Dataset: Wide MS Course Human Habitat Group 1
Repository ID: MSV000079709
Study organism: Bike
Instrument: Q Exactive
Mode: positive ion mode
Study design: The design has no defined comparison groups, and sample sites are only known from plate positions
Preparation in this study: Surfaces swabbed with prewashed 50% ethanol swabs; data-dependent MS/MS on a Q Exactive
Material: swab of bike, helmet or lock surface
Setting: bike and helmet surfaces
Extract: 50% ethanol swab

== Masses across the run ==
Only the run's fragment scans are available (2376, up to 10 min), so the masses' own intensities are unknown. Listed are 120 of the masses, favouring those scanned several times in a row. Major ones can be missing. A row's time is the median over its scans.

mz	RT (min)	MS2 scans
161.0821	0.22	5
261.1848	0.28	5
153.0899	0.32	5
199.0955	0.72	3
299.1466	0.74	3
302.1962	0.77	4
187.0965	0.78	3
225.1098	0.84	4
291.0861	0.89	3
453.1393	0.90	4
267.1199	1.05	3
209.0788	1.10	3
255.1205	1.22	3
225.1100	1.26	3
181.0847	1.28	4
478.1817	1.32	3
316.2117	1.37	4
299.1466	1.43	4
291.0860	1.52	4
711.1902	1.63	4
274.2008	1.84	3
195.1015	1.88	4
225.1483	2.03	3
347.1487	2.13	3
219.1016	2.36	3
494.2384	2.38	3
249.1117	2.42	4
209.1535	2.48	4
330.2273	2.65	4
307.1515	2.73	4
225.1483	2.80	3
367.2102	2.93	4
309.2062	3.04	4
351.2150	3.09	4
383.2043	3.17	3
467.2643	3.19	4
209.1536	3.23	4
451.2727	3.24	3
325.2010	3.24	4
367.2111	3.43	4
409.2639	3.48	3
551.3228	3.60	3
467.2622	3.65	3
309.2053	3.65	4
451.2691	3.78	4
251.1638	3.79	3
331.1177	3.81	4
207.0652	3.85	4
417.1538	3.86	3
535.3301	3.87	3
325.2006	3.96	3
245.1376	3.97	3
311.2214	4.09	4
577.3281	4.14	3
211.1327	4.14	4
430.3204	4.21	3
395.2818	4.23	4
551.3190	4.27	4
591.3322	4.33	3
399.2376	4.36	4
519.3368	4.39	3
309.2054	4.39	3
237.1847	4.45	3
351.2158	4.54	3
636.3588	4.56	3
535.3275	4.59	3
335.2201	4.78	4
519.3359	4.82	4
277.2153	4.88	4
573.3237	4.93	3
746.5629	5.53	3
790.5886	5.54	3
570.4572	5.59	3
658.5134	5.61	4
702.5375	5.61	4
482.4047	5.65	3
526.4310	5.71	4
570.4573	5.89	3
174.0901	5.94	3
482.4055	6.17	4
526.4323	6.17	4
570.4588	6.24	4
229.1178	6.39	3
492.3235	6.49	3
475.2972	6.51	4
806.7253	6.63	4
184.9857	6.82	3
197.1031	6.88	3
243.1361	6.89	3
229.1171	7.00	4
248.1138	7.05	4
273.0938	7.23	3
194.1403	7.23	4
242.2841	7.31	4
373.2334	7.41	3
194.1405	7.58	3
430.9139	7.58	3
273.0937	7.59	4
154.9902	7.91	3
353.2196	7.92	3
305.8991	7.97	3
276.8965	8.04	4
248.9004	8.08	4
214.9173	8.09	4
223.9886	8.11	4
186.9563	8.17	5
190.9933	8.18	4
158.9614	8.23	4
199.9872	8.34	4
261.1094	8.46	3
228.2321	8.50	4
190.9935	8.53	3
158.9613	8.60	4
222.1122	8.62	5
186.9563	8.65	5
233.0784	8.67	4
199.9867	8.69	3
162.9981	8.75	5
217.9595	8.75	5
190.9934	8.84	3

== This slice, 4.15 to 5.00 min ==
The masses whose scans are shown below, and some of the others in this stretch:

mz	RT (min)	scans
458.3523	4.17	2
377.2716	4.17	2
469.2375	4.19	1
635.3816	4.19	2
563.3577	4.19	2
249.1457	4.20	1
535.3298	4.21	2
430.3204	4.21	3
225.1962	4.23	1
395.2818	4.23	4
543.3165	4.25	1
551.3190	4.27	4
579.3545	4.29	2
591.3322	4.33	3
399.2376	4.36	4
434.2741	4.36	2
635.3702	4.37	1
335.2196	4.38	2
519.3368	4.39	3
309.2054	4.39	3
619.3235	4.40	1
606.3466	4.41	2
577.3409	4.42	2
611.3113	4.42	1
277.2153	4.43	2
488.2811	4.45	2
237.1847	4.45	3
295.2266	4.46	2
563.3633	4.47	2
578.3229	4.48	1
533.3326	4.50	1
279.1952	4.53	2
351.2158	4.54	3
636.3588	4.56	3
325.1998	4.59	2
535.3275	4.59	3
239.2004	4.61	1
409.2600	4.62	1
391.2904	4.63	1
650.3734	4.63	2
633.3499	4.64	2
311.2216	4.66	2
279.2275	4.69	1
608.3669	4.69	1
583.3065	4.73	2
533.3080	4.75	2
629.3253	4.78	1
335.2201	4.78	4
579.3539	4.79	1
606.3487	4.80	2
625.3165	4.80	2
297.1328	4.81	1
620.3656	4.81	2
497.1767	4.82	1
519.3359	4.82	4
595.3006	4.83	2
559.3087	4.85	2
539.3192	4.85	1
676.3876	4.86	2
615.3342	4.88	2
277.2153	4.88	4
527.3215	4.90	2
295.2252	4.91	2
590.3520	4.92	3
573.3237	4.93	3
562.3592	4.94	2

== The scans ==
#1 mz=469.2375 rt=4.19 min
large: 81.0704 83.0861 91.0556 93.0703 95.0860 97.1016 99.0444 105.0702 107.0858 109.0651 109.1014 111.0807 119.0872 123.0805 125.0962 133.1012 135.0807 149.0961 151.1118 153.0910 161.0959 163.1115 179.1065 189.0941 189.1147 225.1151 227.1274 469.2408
Fragments with one fitting formula: 151.1118 C10H15O+, 111.0807 C7H11O+, 109.1014 C8H13+, 109.0651 C7H9O+, 107.0858 C8H11+, 105.0702 C8H9+, 99.0444 C5H7O2+, 97.1016 C7H13+, 95.0860 C7H11+, 93.0703 C7H9+, 83.0861 C6H11+, 81.0704 C6H9+. Ranked ion formulas (unconfirmed): C19H37N2O11+, score 0.09. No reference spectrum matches.

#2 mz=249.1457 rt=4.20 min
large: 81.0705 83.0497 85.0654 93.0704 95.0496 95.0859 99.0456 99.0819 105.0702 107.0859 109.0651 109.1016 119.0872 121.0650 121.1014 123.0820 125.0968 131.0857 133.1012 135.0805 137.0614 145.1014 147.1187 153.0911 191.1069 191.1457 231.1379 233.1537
Fragments with one fitting formula: 109.1016 C8H13+, 109.0651 C7H9O+, 107.0859 C8H11+, 95.0859 C7H11+, 95.0496 C6H7O+, 93.0704 C7H9+, 85.0654 C5H9O+, 83.0497 C5H7O+, 81.0705 C6H9+. Ranked ion formulas (unconfirmed): C13H22NaO3+, score 0.12. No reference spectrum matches.

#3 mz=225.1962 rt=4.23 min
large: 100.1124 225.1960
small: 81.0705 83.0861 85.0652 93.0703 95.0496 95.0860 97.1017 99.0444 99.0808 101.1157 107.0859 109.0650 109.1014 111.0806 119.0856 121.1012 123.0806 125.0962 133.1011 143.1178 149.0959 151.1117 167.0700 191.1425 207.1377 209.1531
[M+H]+ of C13H24N2O, probably Dicyclohexylurea, O=C(NC1CCCCC1)NC1CCCCC1.
Fragment ions:
81.0705 = C6H9+
83.0861 = C6H11+
85.0652 = C5H9O+
93.0703 = C7H9+
95.0496 = C6H7O+
95.0860 = C7H11+
97.1017 = C7H13+
99.0808 = C6H11O+
100.1124 = C6H14N+
107.0859 = C8H11+
109.0650 = C7H9O+
109.1014 = C8H13+
111.0806 = C7H11O+
119.0856 = C9H11+
143.1178 = C7H15N2O+ loss of C6H10
151.1117 = C10H15O+ loss of C3H10N2
225.1960 = precursor
Structure candidates for C13H24N2O [M+H]+, most likely first:
Dicyclohexylurea, O=C(NC1CCCCC1)NC1CCCCC1 (79%)
none of these (21%)

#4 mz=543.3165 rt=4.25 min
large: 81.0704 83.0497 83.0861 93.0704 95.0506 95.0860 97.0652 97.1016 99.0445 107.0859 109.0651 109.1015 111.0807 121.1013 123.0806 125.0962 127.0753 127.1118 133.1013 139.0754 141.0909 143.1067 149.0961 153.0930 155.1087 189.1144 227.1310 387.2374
Tentative composition C28H47O10+. This scan alone may not settle the call.
Fragment ions:
81.0704 = C6H9+
83.0497 = C5H7O+
83.0861 = C6H11+
93.0704 = C7H9+
95.0860 = C7H11+
97.0652 = C6H9O+
97.1016 = C7H13+
99.0445 = C5H7O2+
107.0859 = C8H11+
109.0651 = C7H9O+
109.1015 = C8H13+
111.0807 = C7H11O+
127.0753 = C7H11O2+
127.1118 = C8H15O+
139.0754 = C8H11O2+
141.0909 = C8H13O2+
143.1067 = C8H15O2+
387.2374 = C20H35O7+

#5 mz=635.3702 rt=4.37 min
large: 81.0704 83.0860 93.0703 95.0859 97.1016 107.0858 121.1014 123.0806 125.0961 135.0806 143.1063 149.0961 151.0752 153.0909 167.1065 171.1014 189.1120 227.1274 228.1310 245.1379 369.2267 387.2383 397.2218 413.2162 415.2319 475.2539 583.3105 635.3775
Ranked ion formulas (unconfirmed): C35H56O8P+, score 0.76. Top candidate: [M+H]+ of C35H55O8P. Assuming C35H56O8P+: assigned ions: 245.1379 C12H21O5+, 227.1274 C12H19O4+, 189.1120 C9H17O4+, 171.1014 C9H15O3+, 167.1065 C10H15O2+, 151.0752 C9H11O2+, 143.1063 C8H15O2+, 107.0858 C8H11+, 97.1016 C7H13+, 95.0859 C7H11+, 93.0703 C7H9+, 83.0860 C6H11+, 81.0704 C6H9+. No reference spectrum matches.

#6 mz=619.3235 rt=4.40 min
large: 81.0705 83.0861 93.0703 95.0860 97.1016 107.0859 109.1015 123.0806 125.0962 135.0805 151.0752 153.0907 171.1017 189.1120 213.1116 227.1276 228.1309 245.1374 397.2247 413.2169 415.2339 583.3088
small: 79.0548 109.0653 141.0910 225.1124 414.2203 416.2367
Tentative composition C32H47N2O10+. This spectrum alone may not be enough to confirm it.
Fragment ions:
79.0548 = C6H7+
81.0705 = C6H9+
83.0861 = C6H11+
93.0703 = C7H9+
95.0860 = C7H11+
97.1016 = C7H13+
107.0859 = C8H11+
109.0653 = C7H9O+
109.1015 = C8H13+
141.0910 = C8H13O2+
151.0752 = C9H11O2+
171.1017 = C9H15O3+
189.1120 = C9H17O4+
213.1116 = C11H17O4+
225.1124 = C12H17O4+
227.1276 = C12H19O4+
245.1374 = C12H21O5+
397.2247 = C24H31NO4+•
413.2169 = C21H33O8+
415.2339 = C21H35O8+
Structure candidates for C16H23NO5 [2M+H]+, most likely first:
COC(=O)C1(C(O)C2C=CCCC2)NC(=O)C2CCOC21C (27%)
CN1C(=O)C(CCO)C2(C)OC(=O)C12C(O)C1C=CCCC1 (3%)
none of these (70%)

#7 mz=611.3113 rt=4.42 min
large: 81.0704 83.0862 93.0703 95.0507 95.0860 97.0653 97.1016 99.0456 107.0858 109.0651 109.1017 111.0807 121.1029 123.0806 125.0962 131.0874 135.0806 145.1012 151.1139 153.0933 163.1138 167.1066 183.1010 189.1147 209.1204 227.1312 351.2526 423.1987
Fragments with one fitting formula: 145.1012 C11H13+, 111.0807 C7H11O+, 109.1017 C8H13+, 109.0651 C7H9O+, 107.0858 C8H11+, 97.1016 C7H13+, 97.0653 C6H9O+, 95.0860 C7H11+, 93.0703 C7H9+, 83.0862 C6H11+, 81.0704 C6H9+. No formula scored well. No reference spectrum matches.

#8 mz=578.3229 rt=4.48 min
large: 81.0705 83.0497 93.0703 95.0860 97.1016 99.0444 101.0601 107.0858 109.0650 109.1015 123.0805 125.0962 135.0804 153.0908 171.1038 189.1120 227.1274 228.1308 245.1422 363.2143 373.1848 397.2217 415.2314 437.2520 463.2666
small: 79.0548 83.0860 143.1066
Fragments with one fitting formula: 143.1066 C8H15O2+, 109.1015 C8H13+, 109.0650 C7H9O+, 107.0858 C8H11+, 101.0601 C5H9O2+, 99.0444 C5H7O2+, 97.1016 C7H13+, 95.0860 C7H11+, 93.0703 C7H9+, 83.0860 C6H11+, 83.0497 C5H7O+, 81.0705 C6H9+, 79.0548 C6H7+. No formula scored well. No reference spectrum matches.

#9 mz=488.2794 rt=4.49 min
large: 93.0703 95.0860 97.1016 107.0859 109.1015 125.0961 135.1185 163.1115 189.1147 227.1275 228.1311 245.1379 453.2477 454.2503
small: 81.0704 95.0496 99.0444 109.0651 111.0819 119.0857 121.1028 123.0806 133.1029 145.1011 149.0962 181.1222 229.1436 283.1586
Fragments with one fitting formula: 145.1011 C11H13+, 119.0857 C9H11+, 109.1015 C8H13+, 109.0651 C7H9O+, 107.0859 C8H11+, 99.0444 C5H7O2+, 97.1016 C7H13+, 95.0860 C7H11+, 95.0496 C6H7O+, 93.0703 C7H9+, 81.0704 C6H9+. No formula scored well. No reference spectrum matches.

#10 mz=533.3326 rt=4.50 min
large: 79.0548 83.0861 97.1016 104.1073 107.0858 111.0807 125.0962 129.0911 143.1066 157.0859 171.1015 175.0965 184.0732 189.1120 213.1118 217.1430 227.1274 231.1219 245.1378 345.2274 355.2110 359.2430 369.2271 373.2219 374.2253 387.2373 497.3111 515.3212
Mass differences fit H2O to 515.3212, 2 H2O to 497.3111. Fragments with one fitting formula: 171.1015 C9H15O3+, 157.0859 C8H13O3+, 143.1066 C8H15O2+, 129.0911 C7H13O2+, 111.0807 C7H11O+, 107.0858 C8H11+, 104.1073 C5H14NO+, 97.1016 C7H13+, 83.0861 C6H11+, 79.0548 C6H7+. Possible markers: 104.1073 (choline). Ranked ion formulas (unconfirmed): C28H45N4O6+, score 0.15. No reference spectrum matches.

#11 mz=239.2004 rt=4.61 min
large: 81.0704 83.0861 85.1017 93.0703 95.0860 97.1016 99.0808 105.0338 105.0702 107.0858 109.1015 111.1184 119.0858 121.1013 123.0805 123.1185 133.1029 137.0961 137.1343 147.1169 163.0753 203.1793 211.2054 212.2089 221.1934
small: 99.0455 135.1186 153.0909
Composition C15H27O2+; not identified further.
Fragment ions:
81.0704 = C6H9+
83.0861 = C6H11+
85.1017 = C6H13+
93.0703 = C7H9+
95.0860 = C7H11+
97.1016 = C7H13+
99.0808 = C6H11O+
105.0702 = C8H9+
107.0858 = C8H11+
109.1015 = C8H13+
119.0858 = C9H11+
137.0961 = C9H13O+
203.1793 = C15H23+ loss of 2 H2O
211.2054 = C14H27O+ loss of CO

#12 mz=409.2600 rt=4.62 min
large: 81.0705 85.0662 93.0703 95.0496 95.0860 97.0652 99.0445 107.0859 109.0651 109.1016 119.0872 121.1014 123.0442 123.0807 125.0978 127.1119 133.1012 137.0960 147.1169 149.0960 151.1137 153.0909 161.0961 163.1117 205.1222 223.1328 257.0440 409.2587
Level 4: C23H36O6 | [M+H]+.
Fragment ions:
81.0705 = C6H9+
93.0703 = C7H9+
95.0496 = C6H7O+
95.0860 = C7H11+
97.0652 = C6H9O+
99.0445 = C5H7O2+
107.0859 = C8H11+
109.0651 = C7H9O+
109.1016 = C8H13+
123.0442 = C7H7O2+
127.1119 = C8H15O+
137.0960 = C9H13O+
147.1169 = C11H15+
161.0961 = C11H13O+
163.1117 = C11H15O+
205.1222 = C13H17O2+
223.1328 = C13H19O3+
409.2587 = precursor

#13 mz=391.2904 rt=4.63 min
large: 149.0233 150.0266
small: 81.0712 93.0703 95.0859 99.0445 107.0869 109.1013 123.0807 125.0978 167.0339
Fragments with one fitting formula: 99.0445 C5H7O2+, 93.0703 C7H9+. No formula scored well. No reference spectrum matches.

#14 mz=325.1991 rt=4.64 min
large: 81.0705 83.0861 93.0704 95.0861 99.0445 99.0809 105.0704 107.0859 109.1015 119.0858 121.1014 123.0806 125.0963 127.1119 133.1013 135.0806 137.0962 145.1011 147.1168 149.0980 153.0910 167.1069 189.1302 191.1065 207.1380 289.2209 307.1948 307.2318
C18H29O5+; most likely C18H28O5 as [M+H]+. No structure assigned.
Fragment ions:
81.0705 = C6H9+
83.0861 = C6H11+
93.0704 = C7H9+
95.0861 = C7H11+
99.0445 = C5H7O2+
99.0809 = C6H11O+
105.0704 = C8H9+
107.0859 = C8H11+
109.1015 = C8H13+
119.0858 = C9H11+
127.1119 = C8H15O+
137.0962 = C9H13O+
145.1011 = C11H13+
147.1168 = C11H15+
167.1069 = C10H15O2+
191.1065 = C12H15O2+
207.1380 = C13H19O2+

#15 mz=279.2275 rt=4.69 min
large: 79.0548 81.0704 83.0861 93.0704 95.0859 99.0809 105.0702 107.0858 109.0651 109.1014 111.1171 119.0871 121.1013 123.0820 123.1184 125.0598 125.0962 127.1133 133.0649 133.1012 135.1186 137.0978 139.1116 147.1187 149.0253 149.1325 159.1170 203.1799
Fragments with one fitting formula: 79.0548 C6H7+. Ranked ion formulas (unconfirmed): C13H31N2O4+, score 0.20. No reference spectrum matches.

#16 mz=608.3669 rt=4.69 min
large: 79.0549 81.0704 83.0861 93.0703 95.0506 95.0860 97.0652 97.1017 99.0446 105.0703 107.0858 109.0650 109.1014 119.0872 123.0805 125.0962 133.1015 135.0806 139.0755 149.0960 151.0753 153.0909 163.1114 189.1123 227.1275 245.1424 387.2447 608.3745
Fragments with one fitting formula: 109.1014 C8H13+, 109.0650 C7H9O+, 107.0858 C8H11+, 105.0703 C8H9+, 99.0446 C5H7O2+, 97.1017 C7H13+, 97.0652 C6H9O+, 95.0860 C7H11+, 93.0703 C7H9+, 83.0861 C6H11+, 81.0704 C6H9+, 79.0549 C6H7+. No formula scored well. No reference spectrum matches.

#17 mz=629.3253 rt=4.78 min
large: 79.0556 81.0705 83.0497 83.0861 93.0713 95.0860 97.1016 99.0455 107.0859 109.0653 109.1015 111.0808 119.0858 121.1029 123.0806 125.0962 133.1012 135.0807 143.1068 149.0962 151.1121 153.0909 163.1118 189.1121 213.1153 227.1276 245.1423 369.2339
Fragments with one fitting formula: 163.1118 C11H15O+, 151.1121 C10H15O+, 143.1068 C8H15O2+, 119.0858 C9H11+, 111.0808 C7H11O+, 109.1015 C8H13+, 109.0653 C7H9O+, 107.0859 C8H11+, 97.1016 C7H13+, 95.0860 C7H11+, 83.0861 C6H11+, 83.0497 C5H7O+, 81.0705 C6H9+. No formula scored well. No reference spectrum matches.

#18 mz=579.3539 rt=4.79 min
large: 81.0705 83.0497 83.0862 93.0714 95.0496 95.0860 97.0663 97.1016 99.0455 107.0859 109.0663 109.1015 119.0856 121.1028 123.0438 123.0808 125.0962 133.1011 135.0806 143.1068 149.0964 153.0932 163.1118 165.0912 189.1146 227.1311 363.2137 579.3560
Fragments with one fitting formula: 163.1118 C11H15O+, 143.1068 C8H15O2+, 123.0438 C7H7O2+, 119.0856 C9H11+, 109.1015 C8H13+, 107.0859 C8H11+, 97.1016 C7H13+, 95.0860 C7H11+, 95.0496 C6H7O+, 83.0862 C6H11+, 83.0497 C5H7O+, 81.0705 C6H9+. No formula scored well. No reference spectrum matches.

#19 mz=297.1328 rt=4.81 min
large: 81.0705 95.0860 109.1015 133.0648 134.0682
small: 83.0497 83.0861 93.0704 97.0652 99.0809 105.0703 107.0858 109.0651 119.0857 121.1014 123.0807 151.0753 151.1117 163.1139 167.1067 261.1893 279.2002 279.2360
C15H21O6+; most likely C15H20O6 as [M+H]+. No structure assigned.
Fragment ions:
81.0705 = C6H9+
83.0497 = C5H7O+
83.0861 = C6H11+
93.0704 = C7H9+
95.0860 = C7H11+
97.0652 = C6H9O+
99.0809 = C6H11O+
105.0703 = C8H9+
107.0858 = C8H11+
109.0651 = C7H9O+
109.1015 = C8H13+
119.0857 = C9H11+
133.0648 = C9H9O+
151.0753 = C9H11O2+
151.1117 = C10H15O+
167.1067 = C10H15O2+

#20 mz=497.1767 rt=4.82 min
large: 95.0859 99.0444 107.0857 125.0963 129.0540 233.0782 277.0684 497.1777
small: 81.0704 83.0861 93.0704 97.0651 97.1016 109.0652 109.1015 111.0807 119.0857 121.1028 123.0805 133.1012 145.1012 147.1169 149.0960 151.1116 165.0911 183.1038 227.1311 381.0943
Tentative composition C25H30NaO9+. Another ion of the same compound would help confirm this.
Fragment ions:
81.0704 = C6H9+
83.0861 = C6H11+
93.0704 = C7H9+
95.0859 = C7H11+
97.0651 = C6H9O+
97.1016 = C7H13+
99.0444 = C5H7O2+
107.0857 = C8H11+
109.0652 = C7H9O+
109.1015 = C8H13+
111.0807 = C7H11O+
119.0857 = C9H11+
129.0540 = C6H9O3+
145.1012 = C11H13+
147.1169 = C11H15+
151.1116 = C10H15O+
165.0911 = C10H13O2+
233.0782 = C11H14NaO4+
277.0684 = C12H14NaO6+
381.0943 = C19H18NaO7+
497.1777 = precursor

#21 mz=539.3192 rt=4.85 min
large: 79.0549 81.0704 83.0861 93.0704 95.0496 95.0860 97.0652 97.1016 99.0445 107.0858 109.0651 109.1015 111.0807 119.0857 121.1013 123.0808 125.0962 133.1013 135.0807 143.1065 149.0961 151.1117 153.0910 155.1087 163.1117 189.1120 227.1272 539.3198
Fragments with one fitting formula: 163.1117 C11H15O+, 151.1117 C10H15O+, 143.1065 C8H15O2+, 119.0857 C9H11+, 111.0807 C7H11O+, 109.1015 C8H13+, 109.0651 C7H9O+, 107.0858 C8H11+, 99.0445 C5H7O2+, 97.1016 C7H13+, 97.0652 C6H9O+, 95.0860 C7H11+, 95.0496 C6H7O+, 93.0704 C7H9+, 83.0861 C6H11+, 81.0704 C6H9+, 79.0549 C6H7+. Ranked ion formulas (unconfirmed): C29H47O9+, score 0.26. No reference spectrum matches. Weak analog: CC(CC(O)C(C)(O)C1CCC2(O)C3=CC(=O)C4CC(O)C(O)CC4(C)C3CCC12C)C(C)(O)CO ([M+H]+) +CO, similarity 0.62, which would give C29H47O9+.

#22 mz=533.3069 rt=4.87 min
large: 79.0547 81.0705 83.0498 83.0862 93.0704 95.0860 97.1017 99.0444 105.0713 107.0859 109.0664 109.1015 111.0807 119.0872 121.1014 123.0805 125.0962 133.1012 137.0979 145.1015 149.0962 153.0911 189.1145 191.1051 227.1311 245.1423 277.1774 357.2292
Fragments with one fitting formula: 145.1015 C11H13+, 111.0807 C7H11O+, 109.1015 C8H13+, 107.0859 C8H11+, 99.0444 C5H7O2+, 97.1017 C7H13+, 95.0860 C7H11+, 93.0704 C7H9+, 83.0862 C6H11+, 83.0498 C5H7O+, 81.0705 C6H9+, 79.0547 C6H7+. No formula scored well. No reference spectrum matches.

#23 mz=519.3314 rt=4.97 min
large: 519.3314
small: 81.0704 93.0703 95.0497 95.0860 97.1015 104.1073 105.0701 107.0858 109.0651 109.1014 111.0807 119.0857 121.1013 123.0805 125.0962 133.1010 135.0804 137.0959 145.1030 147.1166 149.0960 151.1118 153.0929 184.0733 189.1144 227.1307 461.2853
Fragments with one fitting formula: 151.1118 C10H15O+, 147.1166 C11H15+, 137.0959 C9H13O+, 119.0857 C9H11+, 111.0807 C7H11O+, 109.1014 C8H13+, 109.0651 C7H9O+, 107.0858 C8H11+, 105.0701 C8H9+, 104.1073 C5H14NO+, 97.1015 C7H13+, 95.0860 C7H11+, 95.0497 C6H7O+, 93.0703 C7H9+, 81.0704 C6H9+. Possible markers: 104.1073 (choline). No formula scored well. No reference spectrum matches.

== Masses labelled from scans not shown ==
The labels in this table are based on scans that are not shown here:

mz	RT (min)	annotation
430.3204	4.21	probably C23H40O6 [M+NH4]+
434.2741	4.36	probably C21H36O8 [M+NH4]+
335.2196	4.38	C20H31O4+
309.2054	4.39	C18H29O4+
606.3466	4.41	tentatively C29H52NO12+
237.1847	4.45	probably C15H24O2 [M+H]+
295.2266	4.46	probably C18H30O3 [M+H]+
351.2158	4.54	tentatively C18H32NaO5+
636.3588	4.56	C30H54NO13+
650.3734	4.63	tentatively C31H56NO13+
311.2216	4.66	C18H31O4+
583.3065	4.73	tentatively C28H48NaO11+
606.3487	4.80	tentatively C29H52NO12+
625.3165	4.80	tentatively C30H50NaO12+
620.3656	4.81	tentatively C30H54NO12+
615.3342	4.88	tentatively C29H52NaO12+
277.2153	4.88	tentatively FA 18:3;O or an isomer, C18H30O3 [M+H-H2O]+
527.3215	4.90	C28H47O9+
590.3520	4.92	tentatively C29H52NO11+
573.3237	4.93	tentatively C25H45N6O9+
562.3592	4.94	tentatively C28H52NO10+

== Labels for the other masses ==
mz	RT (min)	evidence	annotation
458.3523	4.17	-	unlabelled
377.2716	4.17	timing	probably [M+H-2H2O]+ of the molecule that gives 430.3204 (C23H40O6)
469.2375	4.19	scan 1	unlabelled
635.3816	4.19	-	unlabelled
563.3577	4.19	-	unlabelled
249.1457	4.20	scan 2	unlabelled
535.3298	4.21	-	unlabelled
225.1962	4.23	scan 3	likely Dicyclohexylurea, C13H24N2O [M+H]+, usually a lab contaminant
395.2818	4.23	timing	probably [M+H-H2O]+ of the molecule that gives 430.3204 (C23H40O6)
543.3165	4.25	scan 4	tentatively C28H47O10+
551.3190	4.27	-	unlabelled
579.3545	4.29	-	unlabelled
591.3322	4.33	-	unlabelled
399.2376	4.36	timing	probably [M+H-H2O]+ of the molecule that gives 434.2741 (C21H36O8)
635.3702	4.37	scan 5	unlabelled
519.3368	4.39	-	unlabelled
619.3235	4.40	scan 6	tentatively C32H47N2O10+
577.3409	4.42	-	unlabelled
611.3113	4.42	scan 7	unlabelled
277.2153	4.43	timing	probably [M+H-H2O]+ of the molecule that gives 295.2266 (C18H30O3)
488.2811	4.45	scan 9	unlabelled
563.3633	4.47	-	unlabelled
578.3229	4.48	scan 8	unlabelled
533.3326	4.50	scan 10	unlabelled
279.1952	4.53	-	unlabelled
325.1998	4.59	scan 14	probably C18H28O5 [M+H]+
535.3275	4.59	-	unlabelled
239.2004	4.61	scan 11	C15H27O2+
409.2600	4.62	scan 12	probably C23H36O6 [M+H]+
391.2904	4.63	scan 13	unlabelled
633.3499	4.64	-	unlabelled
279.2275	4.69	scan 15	unlabelled
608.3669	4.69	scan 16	unlabelled
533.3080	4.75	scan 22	unlabelled
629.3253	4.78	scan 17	unlabelled
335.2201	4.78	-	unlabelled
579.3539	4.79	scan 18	unlabelled
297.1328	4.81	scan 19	probably C15H20O6 [M+H]+
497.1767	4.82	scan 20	tentatively C25H30NaO9+
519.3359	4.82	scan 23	unlabelled
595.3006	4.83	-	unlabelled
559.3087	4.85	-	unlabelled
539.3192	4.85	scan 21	unlabelled
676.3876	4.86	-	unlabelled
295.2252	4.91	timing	probably [M+H]+ of the molecule that gives 277.2153 (tentatively FA 18:3;O or an isomer)

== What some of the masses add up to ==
- At 4.21 min, 3 masses probably come from one molecule, C23H40O6: 430.3204 [M+NH4]+, 395.2818 [M+H-H2O]+ and 377.2716 [M+H-2H2O]+.
- At 4.36 min, 2 masses probably come from one molecule, C21H36O8: 434.2741 [M+NH4]+ and 399.2376 [M+H-H2O]+.
- At 4.46 min, 2 masses probably come from one molecule, C18H30O3: 295.2266 [M+H]+ and 277.2153 [M+H-H2O]+.
- At 4.88 min, 2 masses probably come from one molecule, tentatively FA 18:3;O or an isomer (C18H30O3): 277.2153 [M+H-H2O]+ and 295.2252 [M+H]+.